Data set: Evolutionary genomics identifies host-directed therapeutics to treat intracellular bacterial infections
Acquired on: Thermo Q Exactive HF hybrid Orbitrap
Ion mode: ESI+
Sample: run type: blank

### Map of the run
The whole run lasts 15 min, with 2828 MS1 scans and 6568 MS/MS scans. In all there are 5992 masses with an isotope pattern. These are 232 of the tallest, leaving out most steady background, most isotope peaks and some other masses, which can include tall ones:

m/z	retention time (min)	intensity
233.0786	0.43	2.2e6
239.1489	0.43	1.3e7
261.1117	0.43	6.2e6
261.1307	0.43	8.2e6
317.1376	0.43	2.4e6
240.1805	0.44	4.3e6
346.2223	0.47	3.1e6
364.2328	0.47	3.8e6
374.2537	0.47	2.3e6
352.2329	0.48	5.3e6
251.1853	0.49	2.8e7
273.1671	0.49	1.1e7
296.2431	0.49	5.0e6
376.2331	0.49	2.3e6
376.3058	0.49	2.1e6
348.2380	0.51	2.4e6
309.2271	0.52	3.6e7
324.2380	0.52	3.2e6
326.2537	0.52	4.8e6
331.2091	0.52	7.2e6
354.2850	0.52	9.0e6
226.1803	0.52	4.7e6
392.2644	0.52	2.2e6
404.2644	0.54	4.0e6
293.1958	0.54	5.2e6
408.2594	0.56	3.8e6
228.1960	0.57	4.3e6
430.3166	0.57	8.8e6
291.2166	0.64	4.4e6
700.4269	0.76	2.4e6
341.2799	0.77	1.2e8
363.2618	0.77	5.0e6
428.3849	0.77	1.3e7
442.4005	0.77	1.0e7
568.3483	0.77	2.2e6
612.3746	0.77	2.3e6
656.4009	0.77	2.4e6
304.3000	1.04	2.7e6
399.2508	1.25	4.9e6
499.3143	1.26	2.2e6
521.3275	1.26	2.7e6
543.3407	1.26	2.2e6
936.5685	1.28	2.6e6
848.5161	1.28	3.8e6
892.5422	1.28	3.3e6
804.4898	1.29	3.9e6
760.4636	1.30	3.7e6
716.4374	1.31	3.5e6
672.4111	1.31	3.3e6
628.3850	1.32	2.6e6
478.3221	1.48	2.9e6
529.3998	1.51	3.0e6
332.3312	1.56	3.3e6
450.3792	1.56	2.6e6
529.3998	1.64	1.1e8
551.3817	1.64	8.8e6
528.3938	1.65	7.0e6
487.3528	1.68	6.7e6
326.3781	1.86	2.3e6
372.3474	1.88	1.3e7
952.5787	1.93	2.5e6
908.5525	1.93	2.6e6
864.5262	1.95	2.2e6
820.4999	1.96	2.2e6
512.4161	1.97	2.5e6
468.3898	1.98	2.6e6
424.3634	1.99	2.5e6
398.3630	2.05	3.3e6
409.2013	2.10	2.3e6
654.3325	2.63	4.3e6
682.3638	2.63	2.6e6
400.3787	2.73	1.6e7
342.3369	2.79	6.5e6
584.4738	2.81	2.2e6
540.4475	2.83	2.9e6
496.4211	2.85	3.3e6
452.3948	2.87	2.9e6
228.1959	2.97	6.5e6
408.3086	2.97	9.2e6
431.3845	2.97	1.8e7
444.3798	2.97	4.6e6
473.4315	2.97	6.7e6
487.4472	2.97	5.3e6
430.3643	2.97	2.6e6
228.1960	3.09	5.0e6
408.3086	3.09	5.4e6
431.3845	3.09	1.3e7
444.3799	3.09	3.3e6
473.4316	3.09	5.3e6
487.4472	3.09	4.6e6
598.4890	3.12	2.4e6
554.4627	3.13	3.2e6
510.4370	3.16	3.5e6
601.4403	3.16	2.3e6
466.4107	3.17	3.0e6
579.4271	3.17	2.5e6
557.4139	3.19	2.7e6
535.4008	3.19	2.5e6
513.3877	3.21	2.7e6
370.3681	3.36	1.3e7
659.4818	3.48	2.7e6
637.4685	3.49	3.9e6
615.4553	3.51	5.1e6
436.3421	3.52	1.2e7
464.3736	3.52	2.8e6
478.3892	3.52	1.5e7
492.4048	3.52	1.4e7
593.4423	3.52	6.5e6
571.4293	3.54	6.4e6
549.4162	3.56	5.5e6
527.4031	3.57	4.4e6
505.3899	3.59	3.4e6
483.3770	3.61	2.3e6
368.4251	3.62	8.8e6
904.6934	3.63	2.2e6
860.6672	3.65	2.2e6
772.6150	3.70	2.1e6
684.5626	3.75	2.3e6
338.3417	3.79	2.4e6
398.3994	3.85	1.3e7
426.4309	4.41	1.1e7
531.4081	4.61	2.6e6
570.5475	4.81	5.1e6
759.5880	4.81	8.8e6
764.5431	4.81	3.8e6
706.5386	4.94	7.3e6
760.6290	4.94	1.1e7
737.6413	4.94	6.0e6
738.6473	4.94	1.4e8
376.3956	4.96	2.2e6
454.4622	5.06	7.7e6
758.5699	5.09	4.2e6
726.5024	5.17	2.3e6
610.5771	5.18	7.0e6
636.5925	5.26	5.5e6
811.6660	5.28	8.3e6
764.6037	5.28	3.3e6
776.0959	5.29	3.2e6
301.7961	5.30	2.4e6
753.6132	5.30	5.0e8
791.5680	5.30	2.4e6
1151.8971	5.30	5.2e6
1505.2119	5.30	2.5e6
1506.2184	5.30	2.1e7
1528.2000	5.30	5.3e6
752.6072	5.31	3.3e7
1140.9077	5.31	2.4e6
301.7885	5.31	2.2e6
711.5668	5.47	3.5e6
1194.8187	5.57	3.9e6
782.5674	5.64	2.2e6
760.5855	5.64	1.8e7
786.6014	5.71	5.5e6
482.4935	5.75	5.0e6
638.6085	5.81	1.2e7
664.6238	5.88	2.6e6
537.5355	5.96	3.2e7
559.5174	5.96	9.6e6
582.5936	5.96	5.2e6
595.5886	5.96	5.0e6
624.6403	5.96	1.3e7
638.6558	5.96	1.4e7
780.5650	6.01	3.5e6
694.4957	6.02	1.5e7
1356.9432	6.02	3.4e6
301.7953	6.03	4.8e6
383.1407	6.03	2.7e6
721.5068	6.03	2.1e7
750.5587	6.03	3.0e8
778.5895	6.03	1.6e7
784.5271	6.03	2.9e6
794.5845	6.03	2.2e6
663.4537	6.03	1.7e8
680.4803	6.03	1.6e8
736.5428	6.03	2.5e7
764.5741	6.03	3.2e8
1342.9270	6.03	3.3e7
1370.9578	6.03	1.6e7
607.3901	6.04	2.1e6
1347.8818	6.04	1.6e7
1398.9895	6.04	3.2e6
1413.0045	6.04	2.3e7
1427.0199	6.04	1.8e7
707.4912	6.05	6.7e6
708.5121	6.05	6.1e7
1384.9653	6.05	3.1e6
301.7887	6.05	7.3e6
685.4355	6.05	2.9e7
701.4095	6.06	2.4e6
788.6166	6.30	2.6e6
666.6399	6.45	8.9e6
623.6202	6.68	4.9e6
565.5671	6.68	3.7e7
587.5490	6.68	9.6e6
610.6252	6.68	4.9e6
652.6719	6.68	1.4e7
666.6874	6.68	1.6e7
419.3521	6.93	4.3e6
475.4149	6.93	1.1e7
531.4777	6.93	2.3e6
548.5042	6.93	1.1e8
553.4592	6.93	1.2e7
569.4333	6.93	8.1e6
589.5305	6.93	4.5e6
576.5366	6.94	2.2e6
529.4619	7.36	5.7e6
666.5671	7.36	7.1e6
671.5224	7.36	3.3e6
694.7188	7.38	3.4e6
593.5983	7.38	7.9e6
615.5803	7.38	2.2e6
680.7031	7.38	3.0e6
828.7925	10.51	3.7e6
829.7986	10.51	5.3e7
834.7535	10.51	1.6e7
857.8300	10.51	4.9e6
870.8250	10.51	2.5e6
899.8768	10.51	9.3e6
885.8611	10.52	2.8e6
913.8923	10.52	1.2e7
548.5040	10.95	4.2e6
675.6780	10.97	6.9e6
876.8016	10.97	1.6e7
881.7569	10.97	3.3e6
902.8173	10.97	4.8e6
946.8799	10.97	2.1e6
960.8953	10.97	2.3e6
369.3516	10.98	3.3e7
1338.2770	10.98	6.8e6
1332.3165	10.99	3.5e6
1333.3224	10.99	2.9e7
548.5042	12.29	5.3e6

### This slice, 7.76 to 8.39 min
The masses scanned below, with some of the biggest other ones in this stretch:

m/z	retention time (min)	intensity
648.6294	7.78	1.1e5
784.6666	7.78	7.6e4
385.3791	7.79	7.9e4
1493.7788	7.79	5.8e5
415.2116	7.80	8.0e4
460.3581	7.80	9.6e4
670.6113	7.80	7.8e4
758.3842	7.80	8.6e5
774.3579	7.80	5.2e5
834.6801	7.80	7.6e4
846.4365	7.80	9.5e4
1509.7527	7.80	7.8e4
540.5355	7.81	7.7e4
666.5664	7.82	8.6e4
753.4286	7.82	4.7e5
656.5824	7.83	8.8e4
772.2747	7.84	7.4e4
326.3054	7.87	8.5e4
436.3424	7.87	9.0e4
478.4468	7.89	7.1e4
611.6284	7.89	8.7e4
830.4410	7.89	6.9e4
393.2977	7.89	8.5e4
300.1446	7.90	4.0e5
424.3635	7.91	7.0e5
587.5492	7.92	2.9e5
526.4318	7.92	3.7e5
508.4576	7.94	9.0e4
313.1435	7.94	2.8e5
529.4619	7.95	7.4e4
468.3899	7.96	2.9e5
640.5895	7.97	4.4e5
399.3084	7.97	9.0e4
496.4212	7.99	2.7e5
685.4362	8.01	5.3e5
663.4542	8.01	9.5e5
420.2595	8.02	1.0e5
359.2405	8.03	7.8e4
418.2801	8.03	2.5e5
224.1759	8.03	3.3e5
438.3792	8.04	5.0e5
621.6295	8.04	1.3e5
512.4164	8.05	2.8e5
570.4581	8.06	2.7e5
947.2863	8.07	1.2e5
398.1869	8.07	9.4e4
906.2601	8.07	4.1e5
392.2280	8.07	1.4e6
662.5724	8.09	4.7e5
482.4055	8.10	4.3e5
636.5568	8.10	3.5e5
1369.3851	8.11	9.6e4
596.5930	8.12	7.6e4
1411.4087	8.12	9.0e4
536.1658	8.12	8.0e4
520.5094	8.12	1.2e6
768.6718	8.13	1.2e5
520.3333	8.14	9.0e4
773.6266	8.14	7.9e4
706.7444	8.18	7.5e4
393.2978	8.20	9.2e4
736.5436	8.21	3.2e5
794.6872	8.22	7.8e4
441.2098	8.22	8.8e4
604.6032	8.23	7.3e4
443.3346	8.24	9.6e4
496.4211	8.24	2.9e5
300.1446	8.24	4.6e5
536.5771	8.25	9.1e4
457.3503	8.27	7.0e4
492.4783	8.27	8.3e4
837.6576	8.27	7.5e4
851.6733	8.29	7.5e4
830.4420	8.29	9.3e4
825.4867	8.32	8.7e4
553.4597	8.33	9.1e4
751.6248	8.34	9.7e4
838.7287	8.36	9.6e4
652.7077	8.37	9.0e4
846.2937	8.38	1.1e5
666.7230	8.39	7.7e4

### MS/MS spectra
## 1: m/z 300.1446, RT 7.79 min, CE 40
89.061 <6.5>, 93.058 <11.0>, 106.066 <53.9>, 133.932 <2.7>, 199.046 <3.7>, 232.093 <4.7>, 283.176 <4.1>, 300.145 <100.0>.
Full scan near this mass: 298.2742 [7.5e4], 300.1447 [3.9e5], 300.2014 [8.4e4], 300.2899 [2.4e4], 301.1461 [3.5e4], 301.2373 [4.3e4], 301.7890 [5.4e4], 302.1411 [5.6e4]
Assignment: Formula candidates: C14H22NO6+ 0.66. Under C14H22NO6+: fragments: 106.066 C7H8N+, 89.061 C4H9O2+. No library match.

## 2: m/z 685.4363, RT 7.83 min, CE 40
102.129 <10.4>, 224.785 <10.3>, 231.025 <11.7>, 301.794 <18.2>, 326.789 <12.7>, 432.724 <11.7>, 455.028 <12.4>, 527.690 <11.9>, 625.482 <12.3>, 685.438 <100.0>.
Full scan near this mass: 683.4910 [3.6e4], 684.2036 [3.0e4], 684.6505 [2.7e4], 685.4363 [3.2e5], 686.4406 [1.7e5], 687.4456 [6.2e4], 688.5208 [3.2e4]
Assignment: Ion formula C42H63NaO4P+; adduct and structure open. This ion alone may not settle the call.

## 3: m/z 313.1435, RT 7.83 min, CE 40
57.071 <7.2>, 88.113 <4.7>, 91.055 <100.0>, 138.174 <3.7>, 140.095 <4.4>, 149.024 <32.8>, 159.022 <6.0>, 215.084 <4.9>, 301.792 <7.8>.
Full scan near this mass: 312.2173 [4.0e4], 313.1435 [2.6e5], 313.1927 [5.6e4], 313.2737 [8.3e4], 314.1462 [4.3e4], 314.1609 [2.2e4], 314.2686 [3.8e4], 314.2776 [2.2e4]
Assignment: [M+H]+ of C19H20O4; probably Benzyl butyl phthalate, CCCCOC(=O)c1ccccc1C(=O)OCc1ccccc1 or a near isomer. Class: Benzene and substituted derivatives.
Assigned peaks:
  57.071 = C4H9+
  91.055 = C7H7+
  149.024 = C8H5O3+

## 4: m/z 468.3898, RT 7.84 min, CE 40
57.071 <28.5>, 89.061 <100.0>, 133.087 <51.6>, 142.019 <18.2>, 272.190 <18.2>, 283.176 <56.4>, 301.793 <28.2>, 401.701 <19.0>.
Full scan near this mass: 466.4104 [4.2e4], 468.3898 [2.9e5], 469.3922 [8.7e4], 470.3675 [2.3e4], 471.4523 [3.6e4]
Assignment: Tentatively Hexaethylene glycol monododecyl ether, CCCCCCCCCCCCOCCOCCOCCOCCOCCOCCO or a related isomer (C24H50O7, [M+NH4]+). This scan alone may not settle the call.
Assigned peaks:
  57.071 = C4H9+
Chance of each structure for C24H50O7 [M+NH4]+:
  27% Hexaethylene glycol monododecyl ether, CCCCCCCCCCCCOCCOCCOCCOCCOCCOCCO
  73% none of these

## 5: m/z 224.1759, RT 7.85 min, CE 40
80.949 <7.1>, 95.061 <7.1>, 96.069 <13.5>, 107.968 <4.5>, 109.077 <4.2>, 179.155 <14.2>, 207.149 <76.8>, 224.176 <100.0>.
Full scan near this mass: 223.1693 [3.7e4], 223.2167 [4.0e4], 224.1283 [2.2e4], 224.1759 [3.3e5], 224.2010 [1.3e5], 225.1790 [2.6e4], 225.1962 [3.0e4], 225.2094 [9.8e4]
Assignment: Ion formula probably C12H22N3O+. This spectrum alone may not be enough to confirm it.

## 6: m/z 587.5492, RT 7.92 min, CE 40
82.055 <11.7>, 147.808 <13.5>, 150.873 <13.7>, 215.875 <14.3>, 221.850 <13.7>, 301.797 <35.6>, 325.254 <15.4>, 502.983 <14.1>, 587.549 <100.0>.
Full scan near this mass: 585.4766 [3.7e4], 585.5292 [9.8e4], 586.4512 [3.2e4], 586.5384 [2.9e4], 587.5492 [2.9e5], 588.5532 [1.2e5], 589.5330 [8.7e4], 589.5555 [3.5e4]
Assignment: Likely inorganic or metal-containing ion.

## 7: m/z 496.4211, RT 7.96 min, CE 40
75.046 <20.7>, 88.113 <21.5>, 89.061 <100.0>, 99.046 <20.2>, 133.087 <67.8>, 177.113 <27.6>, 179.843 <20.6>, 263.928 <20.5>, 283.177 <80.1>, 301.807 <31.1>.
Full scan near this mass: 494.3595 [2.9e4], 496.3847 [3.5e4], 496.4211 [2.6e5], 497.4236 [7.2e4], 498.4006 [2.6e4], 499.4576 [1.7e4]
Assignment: Ion formula C26H58NO7+; adduct and structure open.
Assigned peaks:
  283.177 = C12H27O7+

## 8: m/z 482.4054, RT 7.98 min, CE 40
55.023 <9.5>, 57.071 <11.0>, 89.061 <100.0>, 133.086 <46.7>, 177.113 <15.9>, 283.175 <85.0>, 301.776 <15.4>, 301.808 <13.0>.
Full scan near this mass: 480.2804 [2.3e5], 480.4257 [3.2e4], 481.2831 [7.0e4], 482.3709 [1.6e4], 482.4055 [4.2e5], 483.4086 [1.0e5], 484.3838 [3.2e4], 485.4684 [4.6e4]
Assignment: C25H56NO7+; most likely C25H52O7 as [M+NH4]+. No structure assigned.
Assigned peaks:
  57.071 = C4H9+
Chance of each structure for C25H52O7 [M+NH4]+:
  28% CCCCCCCCCCCCCOCCOCCOCCOCCOCCOCCO
  6% CCCCCCCCCCCC(C)OCCOCCOCCOCCOCCOCCO (in silico)
  66% none of these

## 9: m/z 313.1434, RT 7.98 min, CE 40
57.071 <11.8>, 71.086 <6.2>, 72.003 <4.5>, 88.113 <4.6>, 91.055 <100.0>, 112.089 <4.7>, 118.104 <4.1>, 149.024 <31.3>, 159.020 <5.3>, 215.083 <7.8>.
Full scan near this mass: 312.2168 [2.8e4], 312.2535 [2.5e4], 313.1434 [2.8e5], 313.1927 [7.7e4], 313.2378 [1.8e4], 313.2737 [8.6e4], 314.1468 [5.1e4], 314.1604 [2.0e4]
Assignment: [M+H]+ of C19H20O4; probably Benzyl butyl phthalate, CCCCOC(=O)c1ccccc1C(=O)OCc1ccccc1 or a near isomer. Class: Benzene and substituted derivatives.
Assigned peaks:
  57.071 = C4H9+
  71.086 = C5H11+
  91.055 = C7H7+
  149.024 = C8H5O3+

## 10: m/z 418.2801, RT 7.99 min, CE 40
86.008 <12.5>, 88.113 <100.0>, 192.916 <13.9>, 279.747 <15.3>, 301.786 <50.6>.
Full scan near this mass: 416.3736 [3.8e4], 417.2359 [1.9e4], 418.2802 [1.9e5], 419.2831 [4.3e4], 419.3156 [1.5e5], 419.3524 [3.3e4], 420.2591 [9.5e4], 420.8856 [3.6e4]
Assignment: Ion formula probably C21H40NO7+.
Assigned peaks:
  88.113 = C5H14N+

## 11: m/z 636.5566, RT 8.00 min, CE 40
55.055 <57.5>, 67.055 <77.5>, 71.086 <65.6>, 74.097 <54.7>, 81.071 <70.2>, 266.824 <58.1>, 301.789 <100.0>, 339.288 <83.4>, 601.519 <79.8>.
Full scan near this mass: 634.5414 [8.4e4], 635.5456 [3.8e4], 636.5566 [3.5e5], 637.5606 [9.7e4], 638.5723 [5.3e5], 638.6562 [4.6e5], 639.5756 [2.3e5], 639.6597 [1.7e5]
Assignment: Ion formula probably C39H74NO5+.
Assigned peaks:
  55.055 = C4H7+
  67.055 = C5H7+
  71.086 = C5H11+
  81.071 = C6H9+

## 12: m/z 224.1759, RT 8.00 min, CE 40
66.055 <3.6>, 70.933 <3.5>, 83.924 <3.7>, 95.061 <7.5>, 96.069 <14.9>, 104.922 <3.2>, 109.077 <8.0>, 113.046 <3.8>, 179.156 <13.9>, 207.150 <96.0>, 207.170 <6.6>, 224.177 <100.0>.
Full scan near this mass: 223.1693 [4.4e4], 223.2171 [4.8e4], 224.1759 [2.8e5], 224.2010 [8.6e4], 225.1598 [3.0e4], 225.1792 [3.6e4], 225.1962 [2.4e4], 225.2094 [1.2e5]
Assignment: Ion formula C12H22N3O+; adduct and structure open.
Assigned peaks:
  95.061 = C5H7N2+
  109.077 = C6H9N2+
  179.156 = C11H19N2+ (CH3NO lost)
  207.150 = C12H19N2O+ (NH3 lost)
  224.177 = precursor

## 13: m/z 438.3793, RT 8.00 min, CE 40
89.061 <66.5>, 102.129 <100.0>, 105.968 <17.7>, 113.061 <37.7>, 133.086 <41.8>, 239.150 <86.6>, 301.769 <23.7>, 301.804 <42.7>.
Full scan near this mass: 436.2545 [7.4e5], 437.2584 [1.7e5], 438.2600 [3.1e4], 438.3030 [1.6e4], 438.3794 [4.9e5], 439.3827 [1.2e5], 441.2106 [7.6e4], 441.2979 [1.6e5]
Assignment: Ion formula probably C23H52NO6+. Class: Organooxygen compounds.
Assigned peaks:
  113.061 = C6H9O2+
  239.150 = C10H23O6+

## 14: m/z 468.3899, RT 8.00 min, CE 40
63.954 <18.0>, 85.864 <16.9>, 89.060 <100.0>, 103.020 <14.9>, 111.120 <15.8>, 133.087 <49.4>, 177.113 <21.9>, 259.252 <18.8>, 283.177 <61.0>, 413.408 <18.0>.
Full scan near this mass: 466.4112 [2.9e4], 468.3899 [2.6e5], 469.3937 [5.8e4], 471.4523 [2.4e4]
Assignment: C24H54NO7+; most likely C24H50O7 as [M+NH4]+. No structure assigned. Class: Organooxygen compounds.
Assigned peaks:
  283.177 = C12H27O7+
Chance of each structure for C24H50O7 [M+NH4]+:
  14% Hexaethylene glycol monododecyl ether, CCCCCCCCCCCCOCCOCCOCCOCCOCCOCCO
  10% CCCCCCCCCCC(C)OCCOCCOCCOCCOCCOCCO (in silico)
  5% CC(C)CC(C)CC(CC(C)C)OCCOCCOCCOCCOCCOCCO
  71% none of these

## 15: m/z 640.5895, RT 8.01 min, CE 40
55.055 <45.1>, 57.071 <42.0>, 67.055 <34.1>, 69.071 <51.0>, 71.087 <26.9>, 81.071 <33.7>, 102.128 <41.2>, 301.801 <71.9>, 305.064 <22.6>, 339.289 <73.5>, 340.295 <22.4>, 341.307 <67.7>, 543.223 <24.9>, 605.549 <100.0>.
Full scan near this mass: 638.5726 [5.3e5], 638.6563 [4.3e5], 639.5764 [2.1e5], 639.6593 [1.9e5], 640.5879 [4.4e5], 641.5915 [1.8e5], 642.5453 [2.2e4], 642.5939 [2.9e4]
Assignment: Ion formula C39H78NO5+; adduct and structure open. Class: Glycerolipids.
Assigned peaks:
  55.055 = C4H7+
  57.071 = C4H9+
  67.055 = C5H7+
  69.071 = C5H9+
  71.087 = C5H11+
  81.071 = C6H9+
  341.307 = C21H41O3+

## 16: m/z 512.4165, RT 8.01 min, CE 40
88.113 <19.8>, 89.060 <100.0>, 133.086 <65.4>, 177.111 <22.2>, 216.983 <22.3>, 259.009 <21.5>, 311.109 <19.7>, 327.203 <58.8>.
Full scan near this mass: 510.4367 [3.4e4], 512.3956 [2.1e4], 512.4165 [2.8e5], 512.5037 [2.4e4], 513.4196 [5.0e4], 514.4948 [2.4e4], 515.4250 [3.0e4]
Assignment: C26H58NO8+; most likely C26H54O8 as [M+NH4]+. No structure assigned. Class: Organooxygen compounds.
Assigned peaks:
  89.060 = C4H9O2+
  133.086 = C6H13O3+
  327.203 = C14H31O8+

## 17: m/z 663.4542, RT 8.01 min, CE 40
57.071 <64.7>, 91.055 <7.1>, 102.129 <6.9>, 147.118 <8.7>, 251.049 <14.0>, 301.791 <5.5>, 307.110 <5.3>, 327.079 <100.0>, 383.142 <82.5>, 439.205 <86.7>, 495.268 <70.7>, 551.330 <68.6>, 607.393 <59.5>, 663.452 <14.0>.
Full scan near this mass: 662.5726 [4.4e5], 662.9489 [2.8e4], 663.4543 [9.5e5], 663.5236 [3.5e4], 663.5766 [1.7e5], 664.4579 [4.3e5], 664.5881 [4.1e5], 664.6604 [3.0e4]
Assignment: Fragments with one fitting formula: 147.118 C11H15+, 102.129 C6H16N+, 91.055 C7H7+. No confident formula. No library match.

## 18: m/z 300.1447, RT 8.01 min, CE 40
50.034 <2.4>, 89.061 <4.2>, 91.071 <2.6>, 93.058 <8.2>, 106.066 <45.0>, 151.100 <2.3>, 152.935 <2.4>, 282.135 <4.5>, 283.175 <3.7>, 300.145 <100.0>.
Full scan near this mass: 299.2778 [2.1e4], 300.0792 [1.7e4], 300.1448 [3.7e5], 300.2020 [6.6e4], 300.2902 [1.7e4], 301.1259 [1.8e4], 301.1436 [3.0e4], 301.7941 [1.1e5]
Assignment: Formula C14H21NO6 ([M+H]+), rings plus double bonds: 5. No structure assigned.
Assigned peaks:
  89.061 = C4H9O2+
  93.058 = C6H7N+•
  106.066 = C7H8N+
  282.135 = C14H20NO5+ (H2O lost)
  300.145 = precursor

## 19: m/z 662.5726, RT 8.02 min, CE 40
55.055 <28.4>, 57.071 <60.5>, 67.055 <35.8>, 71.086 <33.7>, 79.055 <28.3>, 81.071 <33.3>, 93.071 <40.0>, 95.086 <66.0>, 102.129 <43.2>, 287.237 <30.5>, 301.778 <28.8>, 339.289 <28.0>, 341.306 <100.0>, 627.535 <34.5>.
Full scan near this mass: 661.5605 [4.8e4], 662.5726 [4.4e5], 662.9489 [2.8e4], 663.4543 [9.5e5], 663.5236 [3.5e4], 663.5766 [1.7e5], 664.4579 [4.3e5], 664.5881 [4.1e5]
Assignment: Ion formula C41H76NO5+; adduct and structure open. Class: Glycerolipids.
Assigned peaks:
  55.055 = C4H7+
  57.071 = C4H9+
  67.055 = C5H7+
  71.086 = C5H11+
  79.055 = C6H7+
  81.071 = C6H9+
  93.071 = C7H9+
  95.086 = C7H11+
  341.306 = C21H41O3+

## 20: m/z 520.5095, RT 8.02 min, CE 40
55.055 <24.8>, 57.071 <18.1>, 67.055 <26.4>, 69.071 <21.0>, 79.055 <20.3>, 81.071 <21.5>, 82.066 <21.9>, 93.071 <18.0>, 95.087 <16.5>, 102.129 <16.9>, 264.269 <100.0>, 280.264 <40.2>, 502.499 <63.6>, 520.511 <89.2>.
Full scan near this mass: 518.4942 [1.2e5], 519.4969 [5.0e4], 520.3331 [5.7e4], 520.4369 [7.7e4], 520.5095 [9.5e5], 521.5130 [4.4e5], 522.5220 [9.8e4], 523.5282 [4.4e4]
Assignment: Ion formula C34H66NO2+; adduct and structure open.
Assigned peaks:
  55.055 = C4H7+
  57.071 = C4H9+
  67.055 = C5H7+
  69.071 = C5H9+
  79.055 = C6H7+
  81.071 = C6H9+
  82.066 = C5H8N+
  93.071 = C7H9+
  95.087 = C7H11+
  102.129 = C6H16N+
  520.511 = precursor

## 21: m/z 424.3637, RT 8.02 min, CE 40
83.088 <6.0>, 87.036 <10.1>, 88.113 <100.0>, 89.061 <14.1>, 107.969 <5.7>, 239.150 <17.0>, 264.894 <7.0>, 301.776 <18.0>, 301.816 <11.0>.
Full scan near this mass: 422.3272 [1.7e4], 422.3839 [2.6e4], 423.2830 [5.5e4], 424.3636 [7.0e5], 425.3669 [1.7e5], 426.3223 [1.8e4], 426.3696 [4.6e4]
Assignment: Ion formula probably C22H50NO6+. This scan alone may not settle the call.
Assigned peaks:
  239.150 = C10H23O6+

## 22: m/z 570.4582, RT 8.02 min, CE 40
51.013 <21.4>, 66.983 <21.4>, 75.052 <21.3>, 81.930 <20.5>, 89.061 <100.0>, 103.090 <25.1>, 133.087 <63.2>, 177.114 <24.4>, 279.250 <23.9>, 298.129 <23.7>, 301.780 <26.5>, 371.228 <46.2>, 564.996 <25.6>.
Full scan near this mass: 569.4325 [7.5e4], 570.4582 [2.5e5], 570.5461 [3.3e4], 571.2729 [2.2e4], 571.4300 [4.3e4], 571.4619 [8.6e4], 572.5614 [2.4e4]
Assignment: Ion formula C29H64NO9+; adduct and structure open. This scan alone may not settle the call.

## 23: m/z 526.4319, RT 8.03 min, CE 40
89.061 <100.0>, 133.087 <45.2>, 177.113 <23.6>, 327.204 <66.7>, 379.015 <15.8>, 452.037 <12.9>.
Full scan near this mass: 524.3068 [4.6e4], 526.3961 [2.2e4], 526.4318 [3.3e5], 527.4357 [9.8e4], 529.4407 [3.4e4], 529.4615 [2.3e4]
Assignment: C27H60NO8+; most likely C27H56O8 as [M+NH4]+. No structure assigned. Class: Organooxygen compounds.
Assigned peaks:
  327.204 = C14H31O8+
Chance of each structure for C27H56O8 [M+NH4]+:
  19% CCCCCCCCCCCCCOCCOCCOCCOCCOCCOCCOCCO
  10% CCCCCCCCCCCC(C)OCCOCCOCCOCCOCCOCCOCCO (in silico)
  71% none of these

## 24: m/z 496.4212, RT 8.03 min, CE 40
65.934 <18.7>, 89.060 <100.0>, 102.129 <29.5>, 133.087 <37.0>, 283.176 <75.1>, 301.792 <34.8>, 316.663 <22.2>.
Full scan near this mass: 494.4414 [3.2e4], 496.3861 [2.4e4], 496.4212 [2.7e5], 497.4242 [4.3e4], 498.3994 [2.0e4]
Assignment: Ion formula C26H58NO7+; adduct and structure open. Class: Organooxygen compounds.

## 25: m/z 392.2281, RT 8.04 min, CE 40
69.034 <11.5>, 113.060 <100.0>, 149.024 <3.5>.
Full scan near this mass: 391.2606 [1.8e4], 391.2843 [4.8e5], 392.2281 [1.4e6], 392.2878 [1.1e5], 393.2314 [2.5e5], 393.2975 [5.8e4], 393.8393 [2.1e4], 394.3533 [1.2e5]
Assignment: [M+NH4]+ of C18H30O8; best candidate, uncertain: C=C(C)C(=O)OCCOCCOCCOCCOCCOC(=O)C(=C)C.
Assigned peaks:
  69.034 = C4H5O+
  113.060 = C6H9O2+
Chance of each structure for C18H30O8 [M+NH4]+:
  67% C=C(C)C(=O)OCCOCCOCCOCCOCCOC(=O)C(=C)C
  33% none of these

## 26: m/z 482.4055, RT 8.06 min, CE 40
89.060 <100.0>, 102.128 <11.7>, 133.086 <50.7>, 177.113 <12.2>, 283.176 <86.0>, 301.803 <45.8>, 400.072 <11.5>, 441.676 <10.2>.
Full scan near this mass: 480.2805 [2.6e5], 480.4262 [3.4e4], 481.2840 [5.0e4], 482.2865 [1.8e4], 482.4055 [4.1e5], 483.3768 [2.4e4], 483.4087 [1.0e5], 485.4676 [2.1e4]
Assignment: C25H56NO7+; most likely C25H52O7 as [M+NH4]+. No structure assigned. Class: Organooxygen compounds.
Assigned peaks:
  283.176 = C12H27O7+
Chance of each structure for C25H52O7 [M+NH4]+:
  28% CCCCCCCCCCCCCOCCOCCOCCOCCOCCOCCO
  6% CCCCCCCCCCCC(C)OCCOCCOCCOCCOCCOCCO (in silico)
  66% none of these

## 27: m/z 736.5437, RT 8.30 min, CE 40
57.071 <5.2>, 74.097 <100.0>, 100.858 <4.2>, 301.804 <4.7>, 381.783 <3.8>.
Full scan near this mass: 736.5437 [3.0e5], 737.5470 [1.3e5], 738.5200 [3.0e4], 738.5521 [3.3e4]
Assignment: Ion formula probably C51H71NNaO+.
Assigned peaks:
  57.071 = C4H9+
  74.097 = C4H12N+

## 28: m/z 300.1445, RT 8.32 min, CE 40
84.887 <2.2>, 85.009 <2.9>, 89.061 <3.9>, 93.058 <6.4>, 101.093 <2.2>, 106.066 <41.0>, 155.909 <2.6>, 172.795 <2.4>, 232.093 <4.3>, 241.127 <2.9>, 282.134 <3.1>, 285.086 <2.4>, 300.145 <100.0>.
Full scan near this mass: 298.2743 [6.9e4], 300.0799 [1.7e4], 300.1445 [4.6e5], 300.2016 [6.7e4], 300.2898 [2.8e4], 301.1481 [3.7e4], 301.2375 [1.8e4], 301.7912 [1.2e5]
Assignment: Formula candidates: C14H22NO6+ 0.83. Top candidate: [M+H]+ of C14H21NO6. Under C14H22NO6+: assigned product ions: 106.066 C7H8N+, 89.061 C4H9O2+. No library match.

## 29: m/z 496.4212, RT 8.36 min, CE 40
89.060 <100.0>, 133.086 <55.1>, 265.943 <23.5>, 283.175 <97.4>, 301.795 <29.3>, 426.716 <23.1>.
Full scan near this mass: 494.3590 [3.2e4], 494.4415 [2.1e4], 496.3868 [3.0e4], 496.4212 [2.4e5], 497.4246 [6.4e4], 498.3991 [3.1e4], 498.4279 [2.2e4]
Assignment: Ion formula C26H58NO7+; adduct and structure open. This scan alone may not settle the call.

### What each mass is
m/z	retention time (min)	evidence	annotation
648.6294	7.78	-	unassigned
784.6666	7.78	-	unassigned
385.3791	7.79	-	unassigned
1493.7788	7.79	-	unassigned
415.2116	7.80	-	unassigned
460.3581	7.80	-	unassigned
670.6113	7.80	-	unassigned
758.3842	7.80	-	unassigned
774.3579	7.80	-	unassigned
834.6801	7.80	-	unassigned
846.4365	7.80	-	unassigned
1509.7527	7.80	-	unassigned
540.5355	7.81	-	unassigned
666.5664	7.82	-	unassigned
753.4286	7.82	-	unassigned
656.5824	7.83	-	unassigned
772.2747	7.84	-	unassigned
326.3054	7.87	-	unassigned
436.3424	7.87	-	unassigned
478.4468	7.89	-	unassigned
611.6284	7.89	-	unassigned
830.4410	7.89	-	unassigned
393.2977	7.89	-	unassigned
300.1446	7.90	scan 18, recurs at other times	probably C14H21NO6 [M+H]+ (perhaps background, or a peak's tail)
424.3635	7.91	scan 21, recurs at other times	tentatively C22H50NO6+ (perhaps background, or a peak's tail)
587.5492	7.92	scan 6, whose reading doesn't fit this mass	unassigned
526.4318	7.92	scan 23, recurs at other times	probably C27H56O8 [M+NH4]+ (perhaps background, or a peak's tail)
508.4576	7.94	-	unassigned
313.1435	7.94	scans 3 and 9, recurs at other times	likely Benzyl butyl phthalate or an isomer, C19H20O4 [M+H]+, usually a lab contaminant (perhaps background, or a peak's tail)
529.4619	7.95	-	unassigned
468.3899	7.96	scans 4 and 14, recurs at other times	tentatively Hexaethylene glycol monododecyl ether or an isomer, C24H50O7 [M+NH4]+, usually a lab contaminant (perhaps background, or a peak's tail)
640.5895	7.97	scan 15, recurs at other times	C39H78NO5+ (perhaps background, or a peak's tail)
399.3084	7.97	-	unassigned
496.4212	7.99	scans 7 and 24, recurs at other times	C26H58NO7+ (perhaps background, or a peak's tail)
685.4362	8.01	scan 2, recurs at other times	probably C42H63NaO4P+ (perhaps background, or a peak's tail)
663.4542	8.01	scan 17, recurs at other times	unassigned (perhaps background, or a peak's tail)
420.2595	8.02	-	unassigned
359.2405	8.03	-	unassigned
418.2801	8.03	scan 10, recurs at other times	tentatively C21H40NO7+ (perhaps background, or a peak's tail)
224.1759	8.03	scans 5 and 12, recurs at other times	tentatively C12H22N3O+ (perhaps background, or a peak's tail)
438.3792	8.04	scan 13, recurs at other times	tentatively C23H52NO6+ (perhaps background, or a peak's tail)
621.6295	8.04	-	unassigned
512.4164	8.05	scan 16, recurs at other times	probably C26H54O8 [M+NH4]+ (perhaps background, or a peak's tail)
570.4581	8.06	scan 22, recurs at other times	probably C29H64NO9+ (perhaps background, or a peak's tail)
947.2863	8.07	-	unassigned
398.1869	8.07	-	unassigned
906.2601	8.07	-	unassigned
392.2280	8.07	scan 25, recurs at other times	tentatively C=C(C)C(=O)OCCOCCOCCOCCOCCOC(=O)C(=C)C, C18H30O8 [M+NH4]+, usually a lab contaminant (perhaps background, or a peak's tail)
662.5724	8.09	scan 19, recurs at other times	C41H76NO5+ (perhaps background, or a peak's tail)
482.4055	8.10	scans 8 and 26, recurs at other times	probably C25H52O7 [M+NH4]+ (perhaps background, or a peak's tail)
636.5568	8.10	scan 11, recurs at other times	tentatively C39H74NO5+ (perhaps background, or a peak's tail)
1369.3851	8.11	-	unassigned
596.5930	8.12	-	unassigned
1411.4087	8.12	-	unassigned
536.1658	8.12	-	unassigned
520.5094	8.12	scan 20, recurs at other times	C34H66NO2+ (perhaps background, or a peak's tail)
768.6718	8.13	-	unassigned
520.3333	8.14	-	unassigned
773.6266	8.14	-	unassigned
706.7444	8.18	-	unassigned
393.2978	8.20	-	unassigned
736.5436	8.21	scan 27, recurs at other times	tentatively C51H71NNaO+ (perhaps background, or a peak's tail)
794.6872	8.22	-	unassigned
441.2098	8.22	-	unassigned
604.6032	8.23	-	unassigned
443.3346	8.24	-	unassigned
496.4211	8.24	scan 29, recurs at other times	probably C26H58NO7+ (perhaps background, or a peak's tail)
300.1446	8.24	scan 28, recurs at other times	unassigned (perhaps background, or a peak's tail)
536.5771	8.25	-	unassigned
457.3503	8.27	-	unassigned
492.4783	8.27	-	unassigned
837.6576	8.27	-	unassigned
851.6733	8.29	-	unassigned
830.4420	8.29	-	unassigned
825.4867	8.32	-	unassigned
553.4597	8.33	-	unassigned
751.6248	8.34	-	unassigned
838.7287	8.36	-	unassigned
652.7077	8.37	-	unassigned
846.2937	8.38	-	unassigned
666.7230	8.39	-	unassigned